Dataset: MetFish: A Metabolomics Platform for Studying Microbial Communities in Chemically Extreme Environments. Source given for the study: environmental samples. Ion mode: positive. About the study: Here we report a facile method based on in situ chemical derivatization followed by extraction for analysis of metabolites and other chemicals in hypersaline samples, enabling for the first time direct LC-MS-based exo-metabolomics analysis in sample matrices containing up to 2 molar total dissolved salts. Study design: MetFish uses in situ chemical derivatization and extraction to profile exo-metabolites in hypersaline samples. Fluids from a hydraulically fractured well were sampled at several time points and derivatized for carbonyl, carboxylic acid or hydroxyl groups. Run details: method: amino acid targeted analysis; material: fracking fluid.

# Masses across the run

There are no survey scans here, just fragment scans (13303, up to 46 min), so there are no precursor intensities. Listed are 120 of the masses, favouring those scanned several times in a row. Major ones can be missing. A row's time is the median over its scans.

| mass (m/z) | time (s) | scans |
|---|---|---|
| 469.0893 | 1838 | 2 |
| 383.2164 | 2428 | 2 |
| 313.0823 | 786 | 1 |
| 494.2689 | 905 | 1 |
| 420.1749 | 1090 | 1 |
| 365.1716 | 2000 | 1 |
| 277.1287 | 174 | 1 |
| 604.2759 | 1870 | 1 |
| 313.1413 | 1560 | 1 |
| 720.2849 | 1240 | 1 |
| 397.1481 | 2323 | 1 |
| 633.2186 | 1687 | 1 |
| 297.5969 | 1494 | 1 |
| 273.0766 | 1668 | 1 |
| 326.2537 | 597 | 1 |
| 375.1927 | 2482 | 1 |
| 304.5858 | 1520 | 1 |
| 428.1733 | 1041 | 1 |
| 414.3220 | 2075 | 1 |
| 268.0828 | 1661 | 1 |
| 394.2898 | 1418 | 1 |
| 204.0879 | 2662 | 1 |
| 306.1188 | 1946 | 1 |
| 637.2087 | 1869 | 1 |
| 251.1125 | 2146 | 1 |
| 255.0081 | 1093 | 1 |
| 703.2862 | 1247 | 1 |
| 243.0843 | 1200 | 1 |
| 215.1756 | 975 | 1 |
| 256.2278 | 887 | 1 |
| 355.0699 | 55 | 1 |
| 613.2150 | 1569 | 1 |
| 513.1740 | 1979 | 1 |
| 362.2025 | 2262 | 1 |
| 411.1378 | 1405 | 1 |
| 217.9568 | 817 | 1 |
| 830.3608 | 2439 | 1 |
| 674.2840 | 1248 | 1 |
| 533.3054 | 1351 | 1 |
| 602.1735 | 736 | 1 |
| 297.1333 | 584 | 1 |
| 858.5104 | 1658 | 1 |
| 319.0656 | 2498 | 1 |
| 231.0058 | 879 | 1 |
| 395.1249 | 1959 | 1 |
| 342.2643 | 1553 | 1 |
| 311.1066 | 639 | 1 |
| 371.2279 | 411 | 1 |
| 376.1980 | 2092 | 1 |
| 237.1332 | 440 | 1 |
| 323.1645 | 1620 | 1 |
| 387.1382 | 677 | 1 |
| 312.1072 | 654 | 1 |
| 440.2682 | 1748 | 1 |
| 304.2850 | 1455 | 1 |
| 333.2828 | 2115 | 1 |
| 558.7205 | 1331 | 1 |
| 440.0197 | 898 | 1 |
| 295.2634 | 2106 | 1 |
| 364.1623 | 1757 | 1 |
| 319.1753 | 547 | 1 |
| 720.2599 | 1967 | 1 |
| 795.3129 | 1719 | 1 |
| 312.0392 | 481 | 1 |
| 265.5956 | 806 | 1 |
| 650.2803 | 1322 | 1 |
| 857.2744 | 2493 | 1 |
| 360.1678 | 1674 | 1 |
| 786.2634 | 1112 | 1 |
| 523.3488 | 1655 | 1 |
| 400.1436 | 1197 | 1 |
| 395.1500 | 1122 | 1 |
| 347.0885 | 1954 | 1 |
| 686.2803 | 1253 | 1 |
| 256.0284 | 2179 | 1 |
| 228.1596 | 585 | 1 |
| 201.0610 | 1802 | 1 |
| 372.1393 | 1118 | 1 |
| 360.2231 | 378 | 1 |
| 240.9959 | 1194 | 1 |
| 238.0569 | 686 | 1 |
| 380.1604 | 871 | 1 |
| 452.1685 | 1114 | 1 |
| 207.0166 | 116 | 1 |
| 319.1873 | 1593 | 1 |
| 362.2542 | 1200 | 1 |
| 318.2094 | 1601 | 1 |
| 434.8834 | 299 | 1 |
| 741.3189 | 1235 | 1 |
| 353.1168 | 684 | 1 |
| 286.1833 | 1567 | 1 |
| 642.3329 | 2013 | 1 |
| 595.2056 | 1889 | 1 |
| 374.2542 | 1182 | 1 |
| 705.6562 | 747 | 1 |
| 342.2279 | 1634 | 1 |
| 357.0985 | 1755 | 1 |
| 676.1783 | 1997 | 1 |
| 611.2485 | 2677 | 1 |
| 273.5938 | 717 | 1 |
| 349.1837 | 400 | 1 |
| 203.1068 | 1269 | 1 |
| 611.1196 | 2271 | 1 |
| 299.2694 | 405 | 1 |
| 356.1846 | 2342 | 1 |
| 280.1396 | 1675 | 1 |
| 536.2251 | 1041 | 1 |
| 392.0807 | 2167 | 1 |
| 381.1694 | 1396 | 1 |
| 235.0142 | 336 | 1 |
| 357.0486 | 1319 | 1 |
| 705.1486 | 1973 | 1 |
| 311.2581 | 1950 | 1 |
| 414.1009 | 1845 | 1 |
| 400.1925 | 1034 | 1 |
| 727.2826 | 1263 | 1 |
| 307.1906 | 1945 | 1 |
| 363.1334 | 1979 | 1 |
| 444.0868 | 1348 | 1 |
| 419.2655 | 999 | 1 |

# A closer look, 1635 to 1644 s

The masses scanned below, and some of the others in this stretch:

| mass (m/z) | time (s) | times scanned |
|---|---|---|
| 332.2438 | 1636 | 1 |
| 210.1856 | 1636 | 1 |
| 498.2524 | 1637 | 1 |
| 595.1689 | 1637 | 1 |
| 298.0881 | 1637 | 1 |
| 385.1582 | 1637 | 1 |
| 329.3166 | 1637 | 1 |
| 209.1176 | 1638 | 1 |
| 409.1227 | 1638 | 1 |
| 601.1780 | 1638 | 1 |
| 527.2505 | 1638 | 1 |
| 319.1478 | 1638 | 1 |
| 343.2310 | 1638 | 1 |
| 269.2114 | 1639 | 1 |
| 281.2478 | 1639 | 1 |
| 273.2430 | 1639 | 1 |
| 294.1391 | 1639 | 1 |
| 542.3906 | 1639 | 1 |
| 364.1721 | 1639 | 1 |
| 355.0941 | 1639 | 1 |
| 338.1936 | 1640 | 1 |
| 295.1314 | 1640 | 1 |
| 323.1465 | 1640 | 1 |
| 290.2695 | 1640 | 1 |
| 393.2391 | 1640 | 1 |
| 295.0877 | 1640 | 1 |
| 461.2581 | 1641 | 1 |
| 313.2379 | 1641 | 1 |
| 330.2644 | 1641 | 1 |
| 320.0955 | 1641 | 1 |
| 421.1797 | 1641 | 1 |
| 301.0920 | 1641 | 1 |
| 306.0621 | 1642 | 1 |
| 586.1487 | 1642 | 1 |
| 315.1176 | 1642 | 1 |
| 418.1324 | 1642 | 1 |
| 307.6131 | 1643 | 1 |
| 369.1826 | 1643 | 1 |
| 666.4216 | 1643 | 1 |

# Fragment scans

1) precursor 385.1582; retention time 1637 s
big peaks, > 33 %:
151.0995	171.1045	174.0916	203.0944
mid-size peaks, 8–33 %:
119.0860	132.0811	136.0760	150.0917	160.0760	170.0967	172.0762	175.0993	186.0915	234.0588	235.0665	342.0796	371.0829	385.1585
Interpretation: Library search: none. Tentative formulas, best first: C21H25N2O3S+, score 0.85. If right, neutral C21H24N2O3S, [M+H]+. Assuming C21H25N2O3S+: fragment formulas: 234.0588 C12H12NO2S+, 186.0915 C12H12NO+, 172.0762 C11H10NO+, 160.0760 C10H10NO+, 150.0917 C9H12NO+, 136.0760 C8H10NO+, 132.0811 C9H10N+, 119.0860 C9H11+.

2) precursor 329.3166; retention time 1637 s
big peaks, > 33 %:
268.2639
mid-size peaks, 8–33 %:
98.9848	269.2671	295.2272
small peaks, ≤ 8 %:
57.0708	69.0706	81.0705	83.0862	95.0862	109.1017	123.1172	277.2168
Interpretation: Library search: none. No confident formula. By mass alone: 109.1017 C8H13+, 95.0862 C7H11+, 57.0708 C4H9+.

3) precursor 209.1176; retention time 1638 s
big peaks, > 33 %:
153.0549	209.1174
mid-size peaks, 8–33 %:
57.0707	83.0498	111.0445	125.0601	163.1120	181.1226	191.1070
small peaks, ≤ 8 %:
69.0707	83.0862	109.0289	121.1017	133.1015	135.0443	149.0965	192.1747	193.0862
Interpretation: Composition C12H17O3+; not identified further. Estimated probability 1.00.
Peak formulas, by exact mass: 209.1174: C12H17O3+ precursor; 193.0862: C11H13O3+ loss of CH4; 191.1070: C12H15O2+ loss of H2O; 181.1226: C11H17O2+ loss of CO; 163.1120: C11H15O+ loss of CH2O2; 153.0549: C8H9O3+ loss of C4H8; 149.0965: C10H13O+ loss of C2H4O2; 135.0443: C8H7O2+ loss of C4H10O; 133.1015: C10H13+ loss of C2H4O3; 125.0601: C7H9O2+ loss of C5H8O; 121.1017: C9H13+ loss of C3H4O3; 111.0445: C6H7O2+ loss of C6H10O; 109.0289: C6H5O2+ loss of C6H12O; 83.0862: C6H11+ loss of C6H6O3; 83.0498: C5H7O+ loss of C7H10O2; 69.0707: C5H9+ loss of C7H8O3; 57.0707: C4H9+ loss of C8H8O3

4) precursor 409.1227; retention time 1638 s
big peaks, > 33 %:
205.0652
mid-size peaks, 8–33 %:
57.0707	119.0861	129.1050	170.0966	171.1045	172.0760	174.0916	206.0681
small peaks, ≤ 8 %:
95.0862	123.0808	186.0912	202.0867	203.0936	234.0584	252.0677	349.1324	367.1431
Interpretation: The ion at 205.0652 would be the monomer if this is a proton-bound dimer. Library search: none. No confident formula. By mass alone: 119.0861 C9H11+, 57.0707 C4H9+.

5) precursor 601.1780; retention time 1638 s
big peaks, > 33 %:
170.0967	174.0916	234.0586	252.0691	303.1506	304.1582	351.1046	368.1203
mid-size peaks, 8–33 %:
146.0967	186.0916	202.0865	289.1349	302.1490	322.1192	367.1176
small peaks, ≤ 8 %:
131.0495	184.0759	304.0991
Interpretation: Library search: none. No confident formula. By mass alone: 146.0967 C10H12N+.

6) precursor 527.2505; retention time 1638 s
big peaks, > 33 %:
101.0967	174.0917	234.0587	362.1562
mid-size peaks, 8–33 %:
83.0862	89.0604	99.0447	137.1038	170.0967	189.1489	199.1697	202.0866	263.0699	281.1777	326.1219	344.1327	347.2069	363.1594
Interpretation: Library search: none. No confident formula. By mass alone: 101.0967 C6H13O+, 99.0447 C5H7O2+, 89.0604 C4H9O2+, 83.0862 C6H11+. Often a marker: 89.0604 (polyethylene glycol unit); isomers are possible.

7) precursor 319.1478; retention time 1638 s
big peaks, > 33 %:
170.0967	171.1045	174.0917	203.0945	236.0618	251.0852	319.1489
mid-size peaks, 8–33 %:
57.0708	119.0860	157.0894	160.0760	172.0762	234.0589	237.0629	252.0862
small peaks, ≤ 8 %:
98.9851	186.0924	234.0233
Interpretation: Ion C17H23N2O2S+, likely [M+H]+ of C17H22N2O2S; structure open. Estimated probability 0.77. Likely class: Naphthalenes.
Peak formulas, by exact mass: 319.1489: C17H23N2O2S+ precursor; 251.0852: C12H15N2O2S+ loss of C5H8; 236.0618: C11H12N2O2S+•; 234.0589: C12H12NO2S+ loss of C5H11N; 203.0945: C12H13NO2+•; 186.0924: C12H12NO+ loss of C5H11NOS; 172.0762: C11H10NO+ loss of C6H13NOS; 160.0760: C10H10NO+ loss of C7H13NOS; 119.0860: C9H11+; 57.0708: C4H9+

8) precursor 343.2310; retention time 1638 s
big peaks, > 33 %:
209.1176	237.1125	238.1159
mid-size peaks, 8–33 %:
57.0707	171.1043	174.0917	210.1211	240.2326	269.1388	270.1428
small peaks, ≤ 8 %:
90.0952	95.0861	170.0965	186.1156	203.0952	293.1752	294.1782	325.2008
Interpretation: Best ion formula, uncertain: C18H32NO5+. The selected precursor is its M+1 isotope peak.

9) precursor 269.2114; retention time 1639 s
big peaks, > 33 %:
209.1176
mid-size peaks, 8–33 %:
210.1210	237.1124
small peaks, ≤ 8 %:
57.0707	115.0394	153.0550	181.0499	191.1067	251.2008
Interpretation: Best ion formula, uncertain: C16H29O3+. This spectrum alone may not be enough to confirm it. Much of the strong signal is not assigned to this ion.

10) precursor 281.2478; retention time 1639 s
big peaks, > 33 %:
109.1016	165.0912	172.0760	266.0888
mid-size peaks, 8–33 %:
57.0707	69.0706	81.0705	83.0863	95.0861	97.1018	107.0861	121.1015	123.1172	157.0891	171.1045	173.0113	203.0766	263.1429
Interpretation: Composition C18H33O2+; not identified further. Another ion of the same compound would help confirm this.

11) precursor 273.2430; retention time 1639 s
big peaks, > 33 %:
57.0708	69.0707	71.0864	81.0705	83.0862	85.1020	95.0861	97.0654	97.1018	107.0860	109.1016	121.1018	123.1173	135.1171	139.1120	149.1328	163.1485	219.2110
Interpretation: Ion C16H33O3+, likely [M+H]+ of C16H32O3; structure open. Estimated probability 0.98. Likely class: Fatty Acyls.
Peak formulas, by exact mass: 219.2110: C16H27+ loss of 3 H2O; 149.1328: C11H17+; 139.1120: C9H15O+; 135.1171: C10H15+; 123.1173: C9H15+; 121.1018: C9H13+; 109.1016: C8H13+; 107.0860: C8H11+; 97.1018: C7H13+ loss of C9H20O3; 97.0654: C6H9O+; 95.0861: C7H11+; 85.1020: C6H13+ loss of C10H20O3; 83.0862: C6H11+ loss of C10H22O3; 81.0705: C6H9+; 71.0864: C5H11+; 69.0707: C5H9+; 57.0708: C4H9+

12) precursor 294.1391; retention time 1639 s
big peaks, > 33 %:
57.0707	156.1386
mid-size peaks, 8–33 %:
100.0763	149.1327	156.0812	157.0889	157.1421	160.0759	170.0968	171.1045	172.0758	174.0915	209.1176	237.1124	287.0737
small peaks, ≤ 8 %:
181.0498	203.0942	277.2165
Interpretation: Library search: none. No confident formula. By mass alone: 156.0812 C11H10N+, 100.0763 C5H10NO+, 57.0707 C4H9+.

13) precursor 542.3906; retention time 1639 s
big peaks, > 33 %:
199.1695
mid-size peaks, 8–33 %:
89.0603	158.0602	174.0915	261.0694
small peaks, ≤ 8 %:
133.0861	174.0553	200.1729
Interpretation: [M+NH4]+ of C26H52O10; best candidate, uncertain: CCCCCCCCCC(=O)OCCOCCOCCOCCOCCOCCOCCOCCO. Estimated probability 0.67. Likely class: Fatty Acyls.
Peak formulas, by exact mass: 199.1695: C12H23O2+; 174.0553: C10H8NO2+; 158.0602: C10H8NO+; 133.0861: C6H13O3+; 89.0603: C4H9O2+
Candidates for C26H52O10 [M+NH4]+, with the chance of each: CCCCCCCCCC(=O)OCCOCCOCCOCCOCCOCCOCCOCCO 0.67; none of these 0.33

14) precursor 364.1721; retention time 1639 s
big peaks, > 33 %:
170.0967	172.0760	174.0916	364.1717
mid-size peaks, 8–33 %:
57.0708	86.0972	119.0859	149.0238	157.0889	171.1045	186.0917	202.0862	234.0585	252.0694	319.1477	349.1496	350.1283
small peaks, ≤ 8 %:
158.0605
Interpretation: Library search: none. Tentative formulas, best first: C14H26N3O8+, score 0.37. By mass alone: 119.0859 C9H11+, 86.0972 C5H12N+, 57.0708 C4H9+. Often a marker: 86.0972 (leucine or isoleucine immonium); isomers are possible.

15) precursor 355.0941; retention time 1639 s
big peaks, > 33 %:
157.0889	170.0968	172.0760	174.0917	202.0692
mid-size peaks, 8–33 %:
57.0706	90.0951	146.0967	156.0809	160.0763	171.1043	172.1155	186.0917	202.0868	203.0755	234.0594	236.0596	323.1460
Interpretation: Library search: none. No confident formula. By mass alone: 146.0967 C10H12N+, 57.0706 C4H9+.

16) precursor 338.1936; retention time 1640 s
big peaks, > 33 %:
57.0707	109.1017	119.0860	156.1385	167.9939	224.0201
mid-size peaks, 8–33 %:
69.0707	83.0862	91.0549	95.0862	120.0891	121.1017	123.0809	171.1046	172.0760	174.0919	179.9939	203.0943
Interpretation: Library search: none. No confident formula. By mass alone: 123.0809 C8H11O+, 121.1017 C9H13+, 119.0860 C9H11+, 109.1017 C8H13+, 95.0862 C7H11+, 91.0549 C7H7+, 83.0862 C6H11+, 69.0707 C5H9+, 57.0707 C4H9+. Often a marker: 91.0549 (benzyl or tropylium); isomers are possible.

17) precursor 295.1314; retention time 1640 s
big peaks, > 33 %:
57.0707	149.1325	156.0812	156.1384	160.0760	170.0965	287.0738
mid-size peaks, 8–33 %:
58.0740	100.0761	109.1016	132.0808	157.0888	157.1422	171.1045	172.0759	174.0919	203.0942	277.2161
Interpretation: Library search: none. No confident formula. By mass alone: 156.0812 C11H10N+, 132.0808 C9H10N+, 109.1016 C8H13+, 100.0761 C5H10NO+, 57.0707 C4H9+.

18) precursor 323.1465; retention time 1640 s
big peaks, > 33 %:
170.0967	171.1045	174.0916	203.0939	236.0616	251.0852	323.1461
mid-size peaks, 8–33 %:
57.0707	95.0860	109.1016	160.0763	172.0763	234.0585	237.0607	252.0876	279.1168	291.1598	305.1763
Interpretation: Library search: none. No confident formula. By mass alone: 109.1016 C8H13+, 95.0860 C7H11+, 57.0707 C4H9+.

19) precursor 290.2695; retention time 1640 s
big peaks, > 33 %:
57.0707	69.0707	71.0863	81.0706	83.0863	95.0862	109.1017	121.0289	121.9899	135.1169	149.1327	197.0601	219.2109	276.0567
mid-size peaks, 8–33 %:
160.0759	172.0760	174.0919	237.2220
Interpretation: Best ion formula, uncertain: C16H36NO3+. Estimated probability 0.81.
Peak formulas, by exact mass: 237.2220: C16H29O+ loss of 2 H2O + NH3; 219.2109: C16H27+; 149.1327: C11H17+; 135.1169: C10H15+; 109.1017: C8H13+; 95.0862: C7H11+; 83.0863: C6H11+; 81.0706: C6H9+; 71.0863: C5H11+; 69.0707: C5H9+; 57.0707: C4H9+

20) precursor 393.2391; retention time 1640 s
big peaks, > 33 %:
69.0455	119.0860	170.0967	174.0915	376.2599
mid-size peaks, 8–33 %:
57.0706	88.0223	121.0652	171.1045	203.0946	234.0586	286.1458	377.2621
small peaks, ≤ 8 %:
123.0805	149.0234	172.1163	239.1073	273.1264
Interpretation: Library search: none. No confident formula. By mass alone: 121.0652 C8H9O+, 119.0860 C9H11+, 69.0455 C3H5N2+, 57.0706 C4H9+.

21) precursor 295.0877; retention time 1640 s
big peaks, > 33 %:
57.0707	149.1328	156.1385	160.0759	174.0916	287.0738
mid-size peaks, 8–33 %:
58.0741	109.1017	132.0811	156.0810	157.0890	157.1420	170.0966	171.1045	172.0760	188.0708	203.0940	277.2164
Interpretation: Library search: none. No confident formula. By mass alone: 156.0810 C11H10N+, 132.0811 C9H10N+, 57.0707 C4H9+.

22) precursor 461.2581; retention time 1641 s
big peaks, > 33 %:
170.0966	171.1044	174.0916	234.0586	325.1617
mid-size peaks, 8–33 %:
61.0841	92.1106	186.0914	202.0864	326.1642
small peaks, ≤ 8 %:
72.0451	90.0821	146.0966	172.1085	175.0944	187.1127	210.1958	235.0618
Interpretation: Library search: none. No confident formula. By mass alone: 146.0966 C10H12N+, 72.0451 C3H6NO+.

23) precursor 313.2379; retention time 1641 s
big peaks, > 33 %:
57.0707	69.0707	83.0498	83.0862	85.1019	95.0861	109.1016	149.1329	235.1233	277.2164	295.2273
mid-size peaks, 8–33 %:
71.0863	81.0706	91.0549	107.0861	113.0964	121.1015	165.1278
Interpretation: Ion C18H33O4+, likely [M+H]+ of C18H32O4; structure open. Estimated probability 0.85.
Peak formulas, by exact mass: 295.2273: C18H31O3+ loss of H2O; 165.1278: C11H17O+ loss of C7H16O3; 149.1329: C11H17+ loss of C7H16O4; 121.1015: C9H13+ loss of C9H20O4; 113.0964: C7H13O+; 109.1016: C8H13+; 107.0861: C8H11+; 95.0861: C7H11+; 91.0549: C7H7+; 85.1019: C6H13+; 83.0862: C6H11+; 83.0498: C5H7O+; 81.0706: C6H9+; 71.0863: C5H11+; 69.0707: C5H9+; 57.0707: C4H9+

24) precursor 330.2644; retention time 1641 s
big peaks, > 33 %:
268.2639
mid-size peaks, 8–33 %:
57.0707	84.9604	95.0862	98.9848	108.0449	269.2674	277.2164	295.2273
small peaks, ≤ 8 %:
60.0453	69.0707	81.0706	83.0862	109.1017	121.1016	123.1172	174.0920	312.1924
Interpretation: Composition C18H36NO4+; not identified further. Estimated probability 1.00.
Peak formulas, by exact mass: 295.2273: C18H31O3+ loss of H2O + NH3; 277.2164: C18H29O2+ loss of 2 H2O + NH3; 268.2639: C17H34NO+ loss of CH2O3; 123.1172: C9H15+; 121.1016: C9H13+; 109.1017: C8H13+; 95.0862: C7H11+; 83.0862: C6H11+; 81.0706: C6H9+; 69.0707: C5H9+; 57.0707: C4H9+

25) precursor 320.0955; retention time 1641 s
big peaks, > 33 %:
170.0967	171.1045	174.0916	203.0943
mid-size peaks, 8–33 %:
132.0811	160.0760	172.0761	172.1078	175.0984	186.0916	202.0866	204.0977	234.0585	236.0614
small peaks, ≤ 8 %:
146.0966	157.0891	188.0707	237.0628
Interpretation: Best ion formula, uncertain: C16H18NO4S+. Estimated probability 0.54.
Peak formulas, by exact mass: 203.0943: C12H13NO2+•; 202.0866: C12H12NO2+ loss of C4H6O2S; 188.0707: C11H10NO2+ loss of C5H8O2S; 186.0916: C12H12NO+ loss of C4H6O3S; 172.0761: C11H10NO+ loss of C5H8O3S; 160.0760: C10H10NO+ loss of C6H8O3S; 146.0966: C10H12N+ loss of C6H6O4S; 132.0811: C9H10N+ loss of C7H8O4S

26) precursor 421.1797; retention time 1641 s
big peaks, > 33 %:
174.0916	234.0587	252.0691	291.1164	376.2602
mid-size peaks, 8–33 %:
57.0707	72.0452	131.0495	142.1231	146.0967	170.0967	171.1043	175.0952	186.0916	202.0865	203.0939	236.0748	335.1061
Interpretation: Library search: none. No confident formula. By mass alone: 146.0967 C10H12N+, 142.1231 C8H16NO+, 72.0452 C3H6NO+, 57.0707 C4H9+.

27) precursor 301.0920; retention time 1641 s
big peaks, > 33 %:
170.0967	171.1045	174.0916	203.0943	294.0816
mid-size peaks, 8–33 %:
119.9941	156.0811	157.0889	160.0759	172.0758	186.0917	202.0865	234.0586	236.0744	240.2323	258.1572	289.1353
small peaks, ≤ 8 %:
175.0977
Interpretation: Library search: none. No confident formula.

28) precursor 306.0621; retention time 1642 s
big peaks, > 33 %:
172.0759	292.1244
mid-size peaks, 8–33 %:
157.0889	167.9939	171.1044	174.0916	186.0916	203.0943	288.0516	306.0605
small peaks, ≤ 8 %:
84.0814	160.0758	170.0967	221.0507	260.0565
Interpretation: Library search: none. No confident formula. By mass alone: 84.0814 C5H10N+.

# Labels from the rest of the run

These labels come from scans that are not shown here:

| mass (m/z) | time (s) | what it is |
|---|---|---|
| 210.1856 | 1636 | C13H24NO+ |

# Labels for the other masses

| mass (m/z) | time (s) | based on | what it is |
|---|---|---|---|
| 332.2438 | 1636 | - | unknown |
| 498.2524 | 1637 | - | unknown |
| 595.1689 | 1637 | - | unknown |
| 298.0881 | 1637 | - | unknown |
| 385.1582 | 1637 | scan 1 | unknown |
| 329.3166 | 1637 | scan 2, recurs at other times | unknown (perhaps background, or a peak's tail) |
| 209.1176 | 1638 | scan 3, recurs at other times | C12H17O3+ (perhaps background, or a peak's tail) |
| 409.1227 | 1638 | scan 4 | unknown |
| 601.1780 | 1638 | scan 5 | unknown |
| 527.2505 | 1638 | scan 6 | unknown |
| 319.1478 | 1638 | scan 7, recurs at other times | probably C17H22N2O2S [M+H]+ (perhaps background, or a peak's tail) |
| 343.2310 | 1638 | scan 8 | perhaps an isotope peak of C18H32NO5+ |
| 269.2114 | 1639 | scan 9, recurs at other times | tentatively C16H29O3+ (the spectrum may be mixed) (perhaps background, or a peak's tail) |
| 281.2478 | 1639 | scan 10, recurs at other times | probably C18H33O2+ (perhaps background, or a peak's tail) |
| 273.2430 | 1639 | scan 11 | probably C16H32O3 [M+H]+ |
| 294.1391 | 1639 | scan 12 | unknown |
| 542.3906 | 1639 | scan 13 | tentatively CCCCCCCCCC(=O)OCCOCCOCCOCCOCCOCCOCCOCCO, C26H52O10 [M+NH4]+, usually a lab contaminant |
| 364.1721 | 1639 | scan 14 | unknown |
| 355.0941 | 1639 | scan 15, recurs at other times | unknown (perhaps background, or a peak's tail) |
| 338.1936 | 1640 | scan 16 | unknown |
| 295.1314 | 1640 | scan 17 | unknown |
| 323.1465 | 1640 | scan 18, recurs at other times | unknown (perhaps background, or a peak's tail) |
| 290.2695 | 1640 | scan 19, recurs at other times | tentatively C16H36NO3+ (perhaps background, or a peak's tail) |
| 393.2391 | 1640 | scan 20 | unknown |
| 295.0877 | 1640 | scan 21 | unknown |
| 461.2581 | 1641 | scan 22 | unknown |
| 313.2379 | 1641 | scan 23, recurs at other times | probably C18H32O4 [M+H]+ (perhaps background, or a peak's tail) |
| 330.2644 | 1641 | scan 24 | C18H36NO4+ |
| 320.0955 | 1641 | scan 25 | tentatively C16H18NO4S+ |
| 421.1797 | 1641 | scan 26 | unknown |
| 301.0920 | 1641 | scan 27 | unknown |
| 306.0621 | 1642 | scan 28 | unknown |
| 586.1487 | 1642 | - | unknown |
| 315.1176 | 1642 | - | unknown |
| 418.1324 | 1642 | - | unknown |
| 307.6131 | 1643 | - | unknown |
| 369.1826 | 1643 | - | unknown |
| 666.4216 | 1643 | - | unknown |